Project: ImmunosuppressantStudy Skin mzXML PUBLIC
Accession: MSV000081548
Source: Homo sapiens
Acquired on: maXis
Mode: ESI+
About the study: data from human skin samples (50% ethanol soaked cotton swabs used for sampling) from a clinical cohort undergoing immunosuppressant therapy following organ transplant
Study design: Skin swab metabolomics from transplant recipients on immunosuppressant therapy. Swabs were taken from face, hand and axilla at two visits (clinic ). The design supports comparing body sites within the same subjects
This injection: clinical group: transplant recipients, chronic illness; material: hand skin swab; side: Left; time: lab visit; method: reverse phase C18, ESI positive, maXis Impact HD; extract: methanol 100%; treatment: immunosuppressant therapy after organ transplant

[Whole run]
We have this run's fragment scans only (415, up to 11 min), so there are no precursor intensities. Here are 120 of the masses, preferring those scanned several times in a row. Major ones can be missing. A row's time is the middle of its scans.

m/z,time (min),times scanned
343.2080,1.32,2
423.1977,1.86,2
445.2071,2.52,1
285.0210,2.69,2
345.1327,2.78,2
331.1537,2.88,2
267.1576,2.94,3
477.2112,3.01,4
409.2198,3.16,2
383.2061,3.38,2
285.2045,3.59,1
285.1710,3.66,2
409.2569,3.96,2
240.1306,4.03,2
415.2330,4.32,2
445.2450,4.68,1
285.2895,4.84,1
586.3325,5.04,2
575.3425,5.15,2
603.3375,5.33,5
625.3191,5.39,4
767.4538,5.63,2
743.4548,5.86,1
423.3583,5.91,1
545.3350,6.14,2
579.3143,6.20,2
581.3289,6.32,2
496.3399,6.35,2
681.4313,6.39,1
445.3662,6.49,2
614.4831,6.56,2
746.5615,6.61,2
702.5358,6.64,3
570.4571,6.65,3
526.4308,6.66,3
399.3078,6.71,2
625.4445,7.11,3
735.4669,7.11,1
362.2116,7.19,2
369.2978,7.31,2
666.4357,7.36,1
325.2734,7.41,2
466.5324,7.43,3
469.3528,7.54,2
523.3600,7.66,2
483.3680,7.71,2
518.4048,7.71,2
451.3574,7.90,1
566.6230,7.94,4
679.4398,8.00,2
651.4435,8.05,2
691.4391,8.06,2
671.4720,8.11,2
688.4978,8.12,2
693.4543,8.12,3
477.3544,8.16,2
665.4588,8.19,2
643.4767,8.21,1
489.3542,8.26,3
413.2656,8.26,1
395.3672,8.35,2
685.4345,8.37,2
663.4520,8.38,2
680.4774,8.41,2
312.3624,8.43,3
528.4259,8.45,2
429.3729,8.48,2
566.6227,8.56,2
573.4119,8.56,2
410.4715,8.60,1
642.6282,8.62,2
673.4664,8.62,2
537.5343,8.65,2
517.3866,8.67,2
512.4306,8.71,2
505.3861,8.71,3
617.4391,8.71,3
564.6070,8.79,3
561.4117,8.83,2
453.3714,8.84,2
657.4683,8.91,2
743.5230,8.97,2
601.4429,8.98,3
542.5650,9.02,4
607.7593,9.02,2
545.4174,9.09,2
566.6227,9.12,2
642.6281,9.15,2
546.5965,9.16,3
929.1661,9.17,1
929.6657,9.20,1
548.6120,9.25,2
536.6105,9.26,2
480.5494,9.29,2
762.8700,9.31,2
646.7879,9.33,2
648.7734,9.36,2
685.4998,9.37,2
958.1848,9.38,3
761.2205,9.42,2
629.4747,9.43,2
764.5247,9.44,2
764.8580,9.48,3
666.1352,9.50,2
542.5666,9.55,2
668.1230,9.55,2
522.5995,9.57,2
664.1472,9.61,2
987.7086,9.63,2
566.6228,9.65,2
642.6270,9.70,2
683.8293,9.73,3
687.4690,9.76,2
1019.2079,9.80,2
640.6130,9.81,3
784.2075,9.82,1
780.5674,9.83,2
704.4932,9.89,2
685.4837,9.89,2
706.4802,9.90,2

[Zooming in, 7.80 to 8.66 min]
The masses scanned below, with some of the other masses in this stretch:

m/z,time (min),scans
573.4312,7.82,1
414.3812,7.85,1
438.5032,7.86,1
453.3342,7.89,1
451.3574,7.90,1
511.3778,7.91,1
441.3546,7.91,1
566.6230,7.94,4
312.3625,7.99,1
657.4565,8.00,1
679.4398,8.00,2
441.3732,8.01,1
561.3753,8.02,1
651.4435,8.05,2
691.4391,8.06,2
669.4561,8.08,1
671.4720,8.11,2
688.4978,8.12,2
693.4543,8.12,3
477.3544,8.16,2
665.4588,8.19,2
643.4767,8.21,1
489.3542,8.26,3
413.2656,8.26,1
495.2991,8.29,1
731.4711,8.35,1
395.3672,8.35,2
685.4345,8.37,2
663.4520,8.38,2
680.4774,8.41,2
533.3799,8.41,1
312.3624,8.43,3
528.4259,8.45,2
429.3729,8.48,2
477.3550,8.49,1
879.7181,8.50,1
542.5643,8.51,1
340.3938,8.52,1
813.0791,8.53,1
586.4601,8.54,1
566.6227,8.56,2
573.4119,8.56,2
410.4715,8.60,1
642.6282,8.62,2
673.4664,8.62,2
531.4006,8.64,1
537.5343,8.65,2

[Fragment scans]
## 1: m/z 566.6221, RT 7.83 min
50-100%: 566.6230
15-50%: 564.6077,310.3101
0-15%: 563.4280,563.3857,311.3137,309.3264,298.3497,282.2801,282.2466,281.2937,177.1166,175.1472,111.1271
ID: Best ion formula, uncertain: C38H80NO+. A better scan would help confirm this.

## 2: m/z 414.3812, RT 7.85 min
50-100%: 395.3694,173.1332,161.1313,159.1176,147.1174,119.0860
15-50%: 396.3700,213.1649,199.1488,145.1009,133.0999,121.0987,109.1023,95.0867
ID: Fragments with one fitting formula: 173.1332 C13H17+, 159.1176 C12H15+, 147.1174 C11H15+, 145.1009 C11H13+, 119.0860 C9H11+, 109.1023 C8H13+.

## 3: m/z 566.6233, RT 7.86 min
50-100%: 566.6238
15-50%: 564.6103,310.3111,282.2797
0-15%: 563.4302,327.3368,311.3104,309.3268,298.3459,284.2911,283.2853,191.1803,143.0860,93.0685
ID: Best ion formula, uncertain: C38H80NO+.

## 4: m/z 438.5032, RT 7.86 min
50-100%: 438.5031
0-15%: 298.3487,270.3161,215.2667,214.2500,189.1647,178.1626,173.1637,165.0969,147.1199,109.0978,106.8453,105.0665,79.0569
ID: Best ion formula, uncertain: C30H64N+.

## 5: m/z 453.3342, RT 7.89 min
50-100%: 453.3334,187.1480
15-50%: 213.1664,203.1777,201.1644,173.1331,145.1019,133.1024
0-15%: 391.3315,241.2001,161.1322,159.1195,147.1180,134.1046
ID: Best ion formula, uncertain: C30H45O3+.

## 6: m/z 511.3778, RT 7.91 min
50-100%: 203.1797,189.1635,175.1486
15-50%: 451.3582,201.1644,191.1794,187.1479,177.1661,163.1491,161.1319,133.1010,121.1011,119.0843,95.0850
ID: Best ion formula, uncertain: C33H51O4+. Likely class: Prenol lipids. A better scan would help confirm this.
Peak formulas, by exact mass:
  95.0850 = C7H11+
  121.1011 = C9H13+
  133.1010 = C10H13+
  161.1319 = C12H17+
  163.1491 = C12H19+
  175.1486 = C13H19+
  187.1479 = C14H19+
  189.1635 = C14H21+
  191.1794 = C14H23+
  201.1644 = C15H21+
  203.1797 = C15H23+
  451.3582 = C31H47O2+ loss of C2H4O2

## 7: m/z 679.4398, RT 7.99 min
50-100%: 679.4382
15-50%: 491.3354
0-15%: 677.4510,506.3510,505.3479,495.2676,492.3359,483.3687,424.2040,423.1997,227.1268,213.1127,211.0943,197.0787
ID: Best ion formula, uncertain: C36H64NaO10+.
Peak formulas, by exact mass:
  197.0787 = C8H14NaO4+
  211.0943 = C9H16NaO4+
  213.1127 = C11H17O4+
  423.1997 = C20H32NaO8+
  505.3479 = C28H50NaO6+
  679.4382 = C36H64NaO10+ (precursor)

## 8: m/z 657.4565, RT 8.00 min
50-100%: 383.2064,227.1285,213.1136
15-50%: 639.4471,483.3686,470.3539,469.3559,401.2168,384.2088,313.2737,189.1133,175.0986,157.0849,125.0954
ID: Best ion formula, uncertain: C36H65O10+.
Peak formulas, by exact mass:
  125.0954 = C8H13O+
  189.1133 = C9H17O4+
  213.1136 = C11H17O4+
  227.1285 = C12H19O4+
  313.2737 = C19H37O3+
  383.2064 = C20H31O7+
  401.2168 = C20H33O8+
  483.3686 = C28H51O6+
  639.4471 = C36H63O9+ loss of H2O

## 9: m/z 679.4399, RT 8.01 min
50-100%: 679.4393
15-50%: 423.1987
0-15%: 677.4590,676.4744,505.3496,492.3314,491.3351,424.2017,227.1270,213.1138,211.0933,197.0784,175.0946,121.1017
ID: Best ion formula, uncertain: C36H64NaO10+.
Peak formulas, by exact mass:
  121.1017 = C9H13+
  197.0784 = C8H14NaO4+
  211.0933 = C9H16NaO4+
  227.1270 = C12H19O4+
  423.1987 = C20H32NaO8+
  679.4393 = C36H64NaO10+ (precursor)

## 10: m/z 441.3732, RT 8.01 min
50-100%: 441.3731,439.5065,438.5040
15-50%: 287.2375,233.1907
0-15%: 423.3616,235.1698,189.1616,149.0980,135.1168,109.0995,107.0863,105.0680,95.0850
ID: Ion C30H49O2+, likely [M+H]+ of C30H48O2; structure open.

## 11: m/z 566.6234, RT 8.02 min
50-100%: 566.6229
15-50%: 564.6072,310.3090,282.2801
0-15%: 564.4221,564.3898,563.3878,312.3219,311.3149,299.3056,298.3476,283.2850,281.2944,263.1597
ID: Best ion formula, uncertain: C38H80NO+.

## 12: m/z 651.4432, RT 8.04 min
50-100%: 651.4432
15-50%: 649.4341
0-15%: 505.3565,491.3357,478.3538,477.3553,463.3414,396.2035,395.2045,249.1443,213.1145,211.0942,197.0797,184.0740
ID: Unassigned.

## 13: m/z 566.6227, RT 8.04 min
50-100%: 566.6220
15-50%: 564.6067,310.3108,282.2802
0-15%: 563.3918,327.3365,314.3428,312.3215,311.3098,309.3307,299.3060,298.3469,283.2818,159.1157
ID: Best ion formula, uncertain: C38H80NO+.

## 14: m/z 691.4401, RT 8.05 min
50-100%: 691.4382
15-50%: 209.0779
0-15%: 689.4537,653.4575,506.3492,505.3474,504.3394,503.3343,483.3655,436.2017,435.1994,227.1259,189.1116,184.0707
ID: Best ion formula, uncertain: C37H64NaO10+.
Peak formulas, by exact mass:
  189.1116 = C9H17O4+
  209.0779 = C9H14NaO4+
  227.1259 = C10H20NaO4+
  435.1994 = C21H32NaO8+
  505.3474 = C28H50NaO6+
  691.4382 = C37H64NaO10+ (precursor)

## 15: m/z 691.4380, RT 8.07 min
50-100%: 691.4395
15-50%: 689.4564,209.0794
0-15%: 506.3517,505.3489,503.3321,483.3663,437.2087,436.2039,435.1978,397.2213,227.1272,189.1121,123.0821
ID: Best ion formula, uncertain: C37H64NaO10+.
Peak formulas, by exact mass:
  189.1121 = C9H17O4+
  209.0794 = C9H14NaO4+
  227.1272 = C12H19O4+
  435.1978 = C21H32NaO8+
  503.3321 = C28H48NaO6+
  505.3489 = C28H50NaO6+
  691.4395 = C37H64NaO10+ (precursor)

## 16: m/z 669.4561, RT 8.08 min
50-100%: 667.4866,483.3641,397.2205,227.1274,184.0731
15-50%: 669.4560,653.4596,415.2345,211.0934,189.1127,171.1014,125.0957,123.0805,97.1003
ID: Fragments with one fitting formula: 97.1003 C7H13+.

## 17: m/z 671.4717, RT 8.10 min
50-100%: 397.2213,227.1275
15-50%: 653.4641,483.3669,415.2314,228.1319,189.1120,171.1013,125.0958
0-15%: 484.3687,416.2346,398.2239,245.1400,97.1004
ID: Best ion formula, uncertain: C37H67O10+.
Peak formulas, by exact mass:
  97.1004 = C7H13+
  125.0958 = C8H13O+
  171.1013 = C9H15O3+
  189.1120 = C9H17O4+
  227.1275 = C12H19O4+
  245.1400 = C12H21O5+
  397.2213 = C21H33O7+
  415.2314 = C21H35O8+
  483.3669 = C28H51O6+
  653.4641 = C37H65O9+ loss of H2O

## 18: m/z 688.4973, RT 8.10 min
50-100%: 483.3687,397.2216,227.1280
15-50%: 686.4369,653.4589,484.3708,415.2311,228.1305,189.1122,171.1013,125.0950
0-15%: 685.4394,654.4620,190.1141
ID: Best ion formula, uncertain: C37H70NO10+.
Peak formulas, by exact mass:
  171.1013 = C9H15O3+
  189.1122 = C9H17O4+
  227.1280 = C12H19O4+
  415.2311 = C21H35O8+
  483.3687 = C28H51O6+
  653.4589 = C37H65O9+ loss of H2O + NH3

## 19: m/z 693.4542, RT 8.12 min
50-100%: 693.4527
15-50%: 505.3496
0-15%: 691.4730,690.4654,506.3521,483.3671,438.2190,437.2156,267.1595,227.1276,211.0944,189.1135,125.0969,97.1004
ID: Best ion formula, uncertain: C37H66NaO10+.
Peak formulas, by exact mass:
  97.1004 = C7H13+
  125.0969 = C8H13O+
  211.0944 = C9H16NaO4+
  227.1276 = C12H19O4+
  267.1595 = C15H23O4+
  437.2156 = C21H34NaO8+
  693.4527 = C37H66NaO10+ (precursor)

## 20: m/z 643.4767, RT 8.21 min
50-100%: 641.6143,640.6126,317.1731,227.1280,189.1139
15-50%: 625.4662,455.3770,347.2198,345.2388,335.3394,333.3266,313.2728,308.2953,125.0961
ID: The ion is C36H67O9+. A better scan would help confirm this.

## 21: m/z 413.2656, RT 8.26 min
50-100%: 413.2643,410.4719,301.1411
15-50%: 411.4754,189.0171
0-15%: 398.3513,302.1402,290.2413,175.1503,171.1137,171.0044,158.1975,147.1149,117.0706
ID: Best ion formula, uncertain: C24H38NaO4+.

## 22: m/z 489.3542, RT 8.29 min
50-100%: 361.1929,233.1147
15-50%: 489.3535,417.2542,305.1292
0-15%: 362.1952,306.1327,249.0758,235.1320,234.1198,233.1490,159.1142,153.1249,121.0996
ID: Best ion formula, uncertain: C28H50NaO5+. Some main peaks are unassigned, so the spectrum may be mixed.

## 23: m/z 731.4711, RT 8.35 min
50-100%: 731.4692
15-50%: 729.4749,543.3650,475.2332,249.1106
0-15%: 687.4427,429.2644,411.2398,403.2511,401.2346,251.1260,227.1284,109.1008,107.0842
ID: Fragments with one fitting formula: 109.1008 C8H13+.

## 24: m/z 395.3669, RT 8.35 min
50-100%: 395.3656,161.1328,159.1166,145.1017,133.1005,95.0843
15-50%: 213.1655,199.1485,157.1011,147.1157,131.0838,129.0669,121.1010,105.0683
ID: Best ion formula, uncertain: C29H47+. Likely class: Steroids and steroid derivatives.
Possible structures (probability):
  Ikshusterol, CCC(CCC(C)C1CCC2C3C(O)C=C4CC(O)CCC4(C)C3CCC12C)C(C)C as [M+H-2H2O]+, p=0.19
  Stigmast-4-ene-3,6-diol, CCC(CCC(C)C1CCC2C3CC(O)C4=CC(O)CCC4(C)C3CCC12C)C(C)C as [M+H-2H2O]+, p=0.04
  CCC(CCC(C)C1CCC2C3C=CC4=CC=CCC4(C)C3CCC12C)C(C)C as [M+H]+, p=0.04
  not listed, p=0.73
Peak formulas, by exact mass:
  121.1010 = C9H13+
  133.1005 = C10H13+
  145.1017 = C11H13+
  157.1011 = C12H13+
  159.1166 = C12H15+
  161.1328 = C12H17+
  199.1485 = C15H19+
  395.3656 = C29H47+ (precursor)

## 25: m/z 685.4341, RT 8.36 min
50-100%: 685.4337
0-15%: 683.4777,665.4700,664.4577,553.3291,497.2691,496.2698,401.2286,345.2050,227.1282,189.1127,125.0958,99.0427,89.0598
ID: Best ion formula, uncertain: C42H63NaO4P+. Another ion of the same compound would help confirm this.

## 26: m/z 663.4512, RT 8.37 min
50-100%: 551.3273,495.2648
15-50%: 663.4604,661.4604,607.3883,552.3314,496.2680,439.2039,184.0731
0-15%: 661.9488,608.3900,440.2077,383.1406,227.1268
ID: Likely Tris(2,4-di-tert-butylphenyl)phosphate, CC(C)(C)c1ccc(OP(=O)(Oc2ccc(C(C)(C)C)cc2C(C)(C)C)Oc2ccc(C(C)(C)C)cc2C(C)(C)C)c(C(C)(C)C)c1 (C42H63O4P, [M+H]+).
Possible structures for C42H63O4P [M+H]+ (probability):
  Tris(2,4-di-tert-butylphenyl)phosphate, CC(C)(C)c1ccc(OP(=O)(Oc2ccc(C(C)(C)C)cc2C(C)(C)C)Oc2ccc(C(C)(C)C)cc2C(C)(C)C)c(C(C)(C)C)c1, p=0.81
  not listed, p=0.19
Peak formulas, by exact mass:
  383.1406 = C22H24O4P+
  439.2039 = C26H32O4P+
  495.2648 = C30H40O4P+
  551.3273 = C34H48O4P+
  607.3883 = C38H56O4P+ loss of C4H8
  663.4604 = C42H64O4P+ (precursor)

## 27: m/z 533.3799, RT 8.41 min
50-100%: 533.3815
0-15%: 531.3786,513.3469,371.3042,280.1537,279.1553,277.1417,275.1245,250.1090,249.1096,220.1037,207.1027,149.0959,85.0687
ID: Best ion formula, uncertain: C30H54NaO6+. Another ion of the same compound would help confirm this.

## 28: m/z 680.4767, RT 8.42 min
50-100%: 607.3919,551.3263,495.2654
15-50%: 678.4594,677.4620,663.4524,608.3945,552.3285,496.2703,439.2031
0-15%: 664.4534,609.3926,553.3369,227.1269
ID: Appears at about the same time as scan 26, and together they fit one molecule, C42H63O4P, as [M+H]+ there and [M+NH4]+ here. Likely Tris(2,4-di-tert-butylphenyl)phosphate, CC(C)(C)c1ccc(OP(=O)(Oc2ccc(C(C)(C)C)cc2C(C)(C)C)Oc2ccc(C(C)(C)C)cc2C(C)(C)C)c(C(C)(C)C)c1 (C42H63O4P, [M+NH4]+). Likely class: Organic phosphoric acids and derivatives.
Possible structures for C42H63O4P [M+NH4]+ (probability):
  Tris(2,4-di-tert-butylphenyl)phosphate, CC(C)(C)c1ccc(OP(=O)(Oc2ccc(C(C)(C)C)cc2C(C)(C)C)Oc2ccc(C(C)(C)C)cc2C(C)(C)C)c(C(C)(C)C)c1, p=0.72
  not listed, p=0.28
Peak formulas, by exact mass:
  439.2031 = C26H32O4P+
  495.2654 = C30H40O4P+
  551.3263 = C34H48O4P+
  607.3919 = C38H56O4P+ loss of C4H11N
  663.4524 = C42H64O4P+ loss of NH3

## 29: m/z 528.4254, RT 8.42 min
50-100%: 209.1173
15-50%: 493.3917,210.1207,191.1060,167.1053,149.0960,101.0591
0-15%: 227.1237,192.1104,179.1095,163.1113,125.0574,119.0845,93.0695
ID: Best ion formula, uncertain: C30H58NO6+.
Peak formulas, by exact mass:
  93.0695 = C7H9+
  101.0591 = C5H9O2+
  149.0960 = C10H13O+
  163.1113 = C11H15O+
  191.1060 = C12H15O2+
  209.1173 = C12H17O3+
  493.3917 = C30H53O5+ loss of H2O + NH3

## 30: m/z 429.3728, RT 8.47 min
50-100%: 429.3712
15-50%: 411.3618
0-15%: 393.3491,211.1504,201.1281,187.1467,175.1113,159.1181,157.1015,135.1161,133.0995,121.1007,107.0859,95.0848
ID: Tentatively CCC(CCC(C)C1CCC2C3C(=O)C=C4CC(O)CCC4(C)C3CCC12C)C(C)C or a related isomer (C29H48O2, [M+H]+).
Possible structures for C29H48O2 [M+H]+ (probability):
  CCC(CCC(C)C1CCC2C3C(=O)C=C4CC(O)CCC4(C)C3CCC12C)C(C)C, p=0.35
  CCC(CCC(C)C1CCC2C3C(C=O)=C4CC(O)CCC4(C)C3CCC12C)C(C)C, p=0.07
  Stigmastane-3,6-dione, CCC(CCC(C)C1CCC2C3CC(=O)C4CC(=O)CCC4(C)C3CCC12C)C(C)C, p=0.05
  not listed, p=0.53
Peak formulas, by exact mass:
  95.0848 = C7H11+
  107.0859 = C8H11+
  121.1007 = C9H13+
  135.1161 = C10H15+
  157.1015 = C12H13+
  175.1113 = C12H15O+
  201.1281 = C14H17O+
  411.3618 = C29H47O+ loss of H2O
  429.3712 = C29H49O2+ (precursor)

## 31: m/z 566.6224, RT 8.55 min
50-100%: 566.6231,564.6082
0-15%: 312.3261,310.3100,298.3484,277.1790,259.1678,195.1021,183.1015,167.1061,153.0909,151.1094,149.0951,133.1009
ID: Tentative formulas, best first: C38H80NO+ 0.50. Top candidate: [M+H]+ of C38H79NO. Under C38H80NO+: fragment formulas: 312.3261 C20H42NO+, 298.3484 C20H44N+.

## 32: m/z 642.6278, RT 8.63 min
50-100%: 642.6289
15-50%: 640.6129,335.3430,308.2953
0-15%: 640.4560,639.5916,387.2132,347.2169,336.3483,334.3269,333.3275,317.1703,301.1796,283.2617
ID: Best ion formula, uncertain: C42H80N3O+.

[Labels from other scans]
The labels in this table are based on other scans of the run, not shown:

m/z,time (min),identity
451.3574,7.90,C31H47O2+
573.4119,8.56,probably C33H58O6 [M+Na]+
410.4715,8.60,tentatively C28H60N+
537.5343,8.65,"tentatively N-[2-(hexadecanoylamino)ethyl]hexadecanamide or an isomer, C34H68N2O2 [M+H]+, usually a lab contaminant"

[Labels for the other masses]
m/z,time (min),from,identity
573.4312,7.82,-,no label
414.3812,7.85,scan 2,no label
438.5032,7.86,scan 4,tentatively C30H64N+
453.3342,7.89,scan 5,tentatively C30H45O3+
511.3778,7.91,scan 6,tentatively C33H51O4+
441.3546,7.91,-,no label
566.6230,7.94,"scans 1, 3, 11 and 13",tentatively C38H80NO+
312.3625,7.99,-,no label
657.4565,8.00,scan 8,tentatively C36H65O10+
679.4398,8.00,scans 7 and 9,tentatively C36H64NaO10+
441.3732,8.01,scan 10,probably C30H48O2 [M+H]+
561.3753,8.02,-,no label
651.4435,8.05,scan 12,no label
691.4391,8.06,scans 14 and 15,tentatively C37H64NaO10+
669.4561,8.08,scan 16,no label
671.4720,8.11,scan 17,tentatively C37H67O10+
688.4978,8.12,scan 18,tentatively C37H70NO10+
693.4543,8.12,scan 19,tentatively C37H66NaO10+
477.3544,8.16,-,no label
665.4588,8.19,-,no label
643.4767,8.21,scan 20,probably C36H67O9+
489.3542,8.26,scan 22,tentatively C28H50NaO5+ (the spectrum may be mixed)
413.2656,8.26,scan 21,tentatively C24H38NaO4+
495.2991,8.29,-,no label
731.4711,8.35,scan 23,no label
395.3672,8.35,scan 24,tentatively C29H47+
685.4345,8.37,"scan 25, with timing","probably [M+Na]+ of the molecule that gives 663.4520 (likely Tris(2,4-di-tert-butylphenyl)phosphate), usually a lab contaminant"
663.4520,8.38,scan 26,"likely Tris(2,4-di-tert-butylphenyl)phosphate, C42H63O4P [M+H]+, usually a lab contaminant"
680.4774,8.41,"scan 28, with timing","probably [M+NH4]+ of the molecule that gives 663.4520 (likely Tris(2,4-di-tert-butylphenyl)phosphate), usually a lab contaminant"
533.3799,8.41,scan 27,tentatively C30H54NaO6+
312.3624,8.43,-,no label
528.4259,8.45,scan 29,tentatively C30H58NO6+
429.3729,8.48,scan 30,"tentatively CCC(CCC(C)C1CCC2C3C(=O)C=C4CC(O)CCC4(C)C3CCC12C)C(C)C or an isomer, C29H48O2 [M+H]+"
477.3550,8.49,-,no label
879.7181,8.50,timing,probably [2M+Na]+ of the molecule that gives 429.3729 (C29H48O2)
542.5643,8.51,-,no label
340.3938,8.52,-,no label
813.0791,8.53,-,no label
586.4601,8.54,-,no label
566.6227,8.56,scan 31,no label
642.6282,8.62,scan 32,tentatively C42H80N3O+
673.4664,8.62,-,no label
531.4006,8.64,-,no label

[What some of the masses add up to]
- At 8.38 min, 3 masses probably come from one molecule, likely Tris(2,4-di-tert-butylphenyl)phosphate (C42H63O4P), usually a lab contaminant: 663.4520 [M+H]+, 685.4345 [M+Na]+ and 680.4774 [M+NH4]+.
- At 8.48 min, 2 masses probably come from one molecule, tentatively CCC(CCC(C)C1CCC2C3C(=O)C=C4CC(O)CCC4(C)C3CCC12C)C(C)C or an isomer (C29H48O2): 429.3729 [M+H]+ and 879.7181 [2M+Na]+.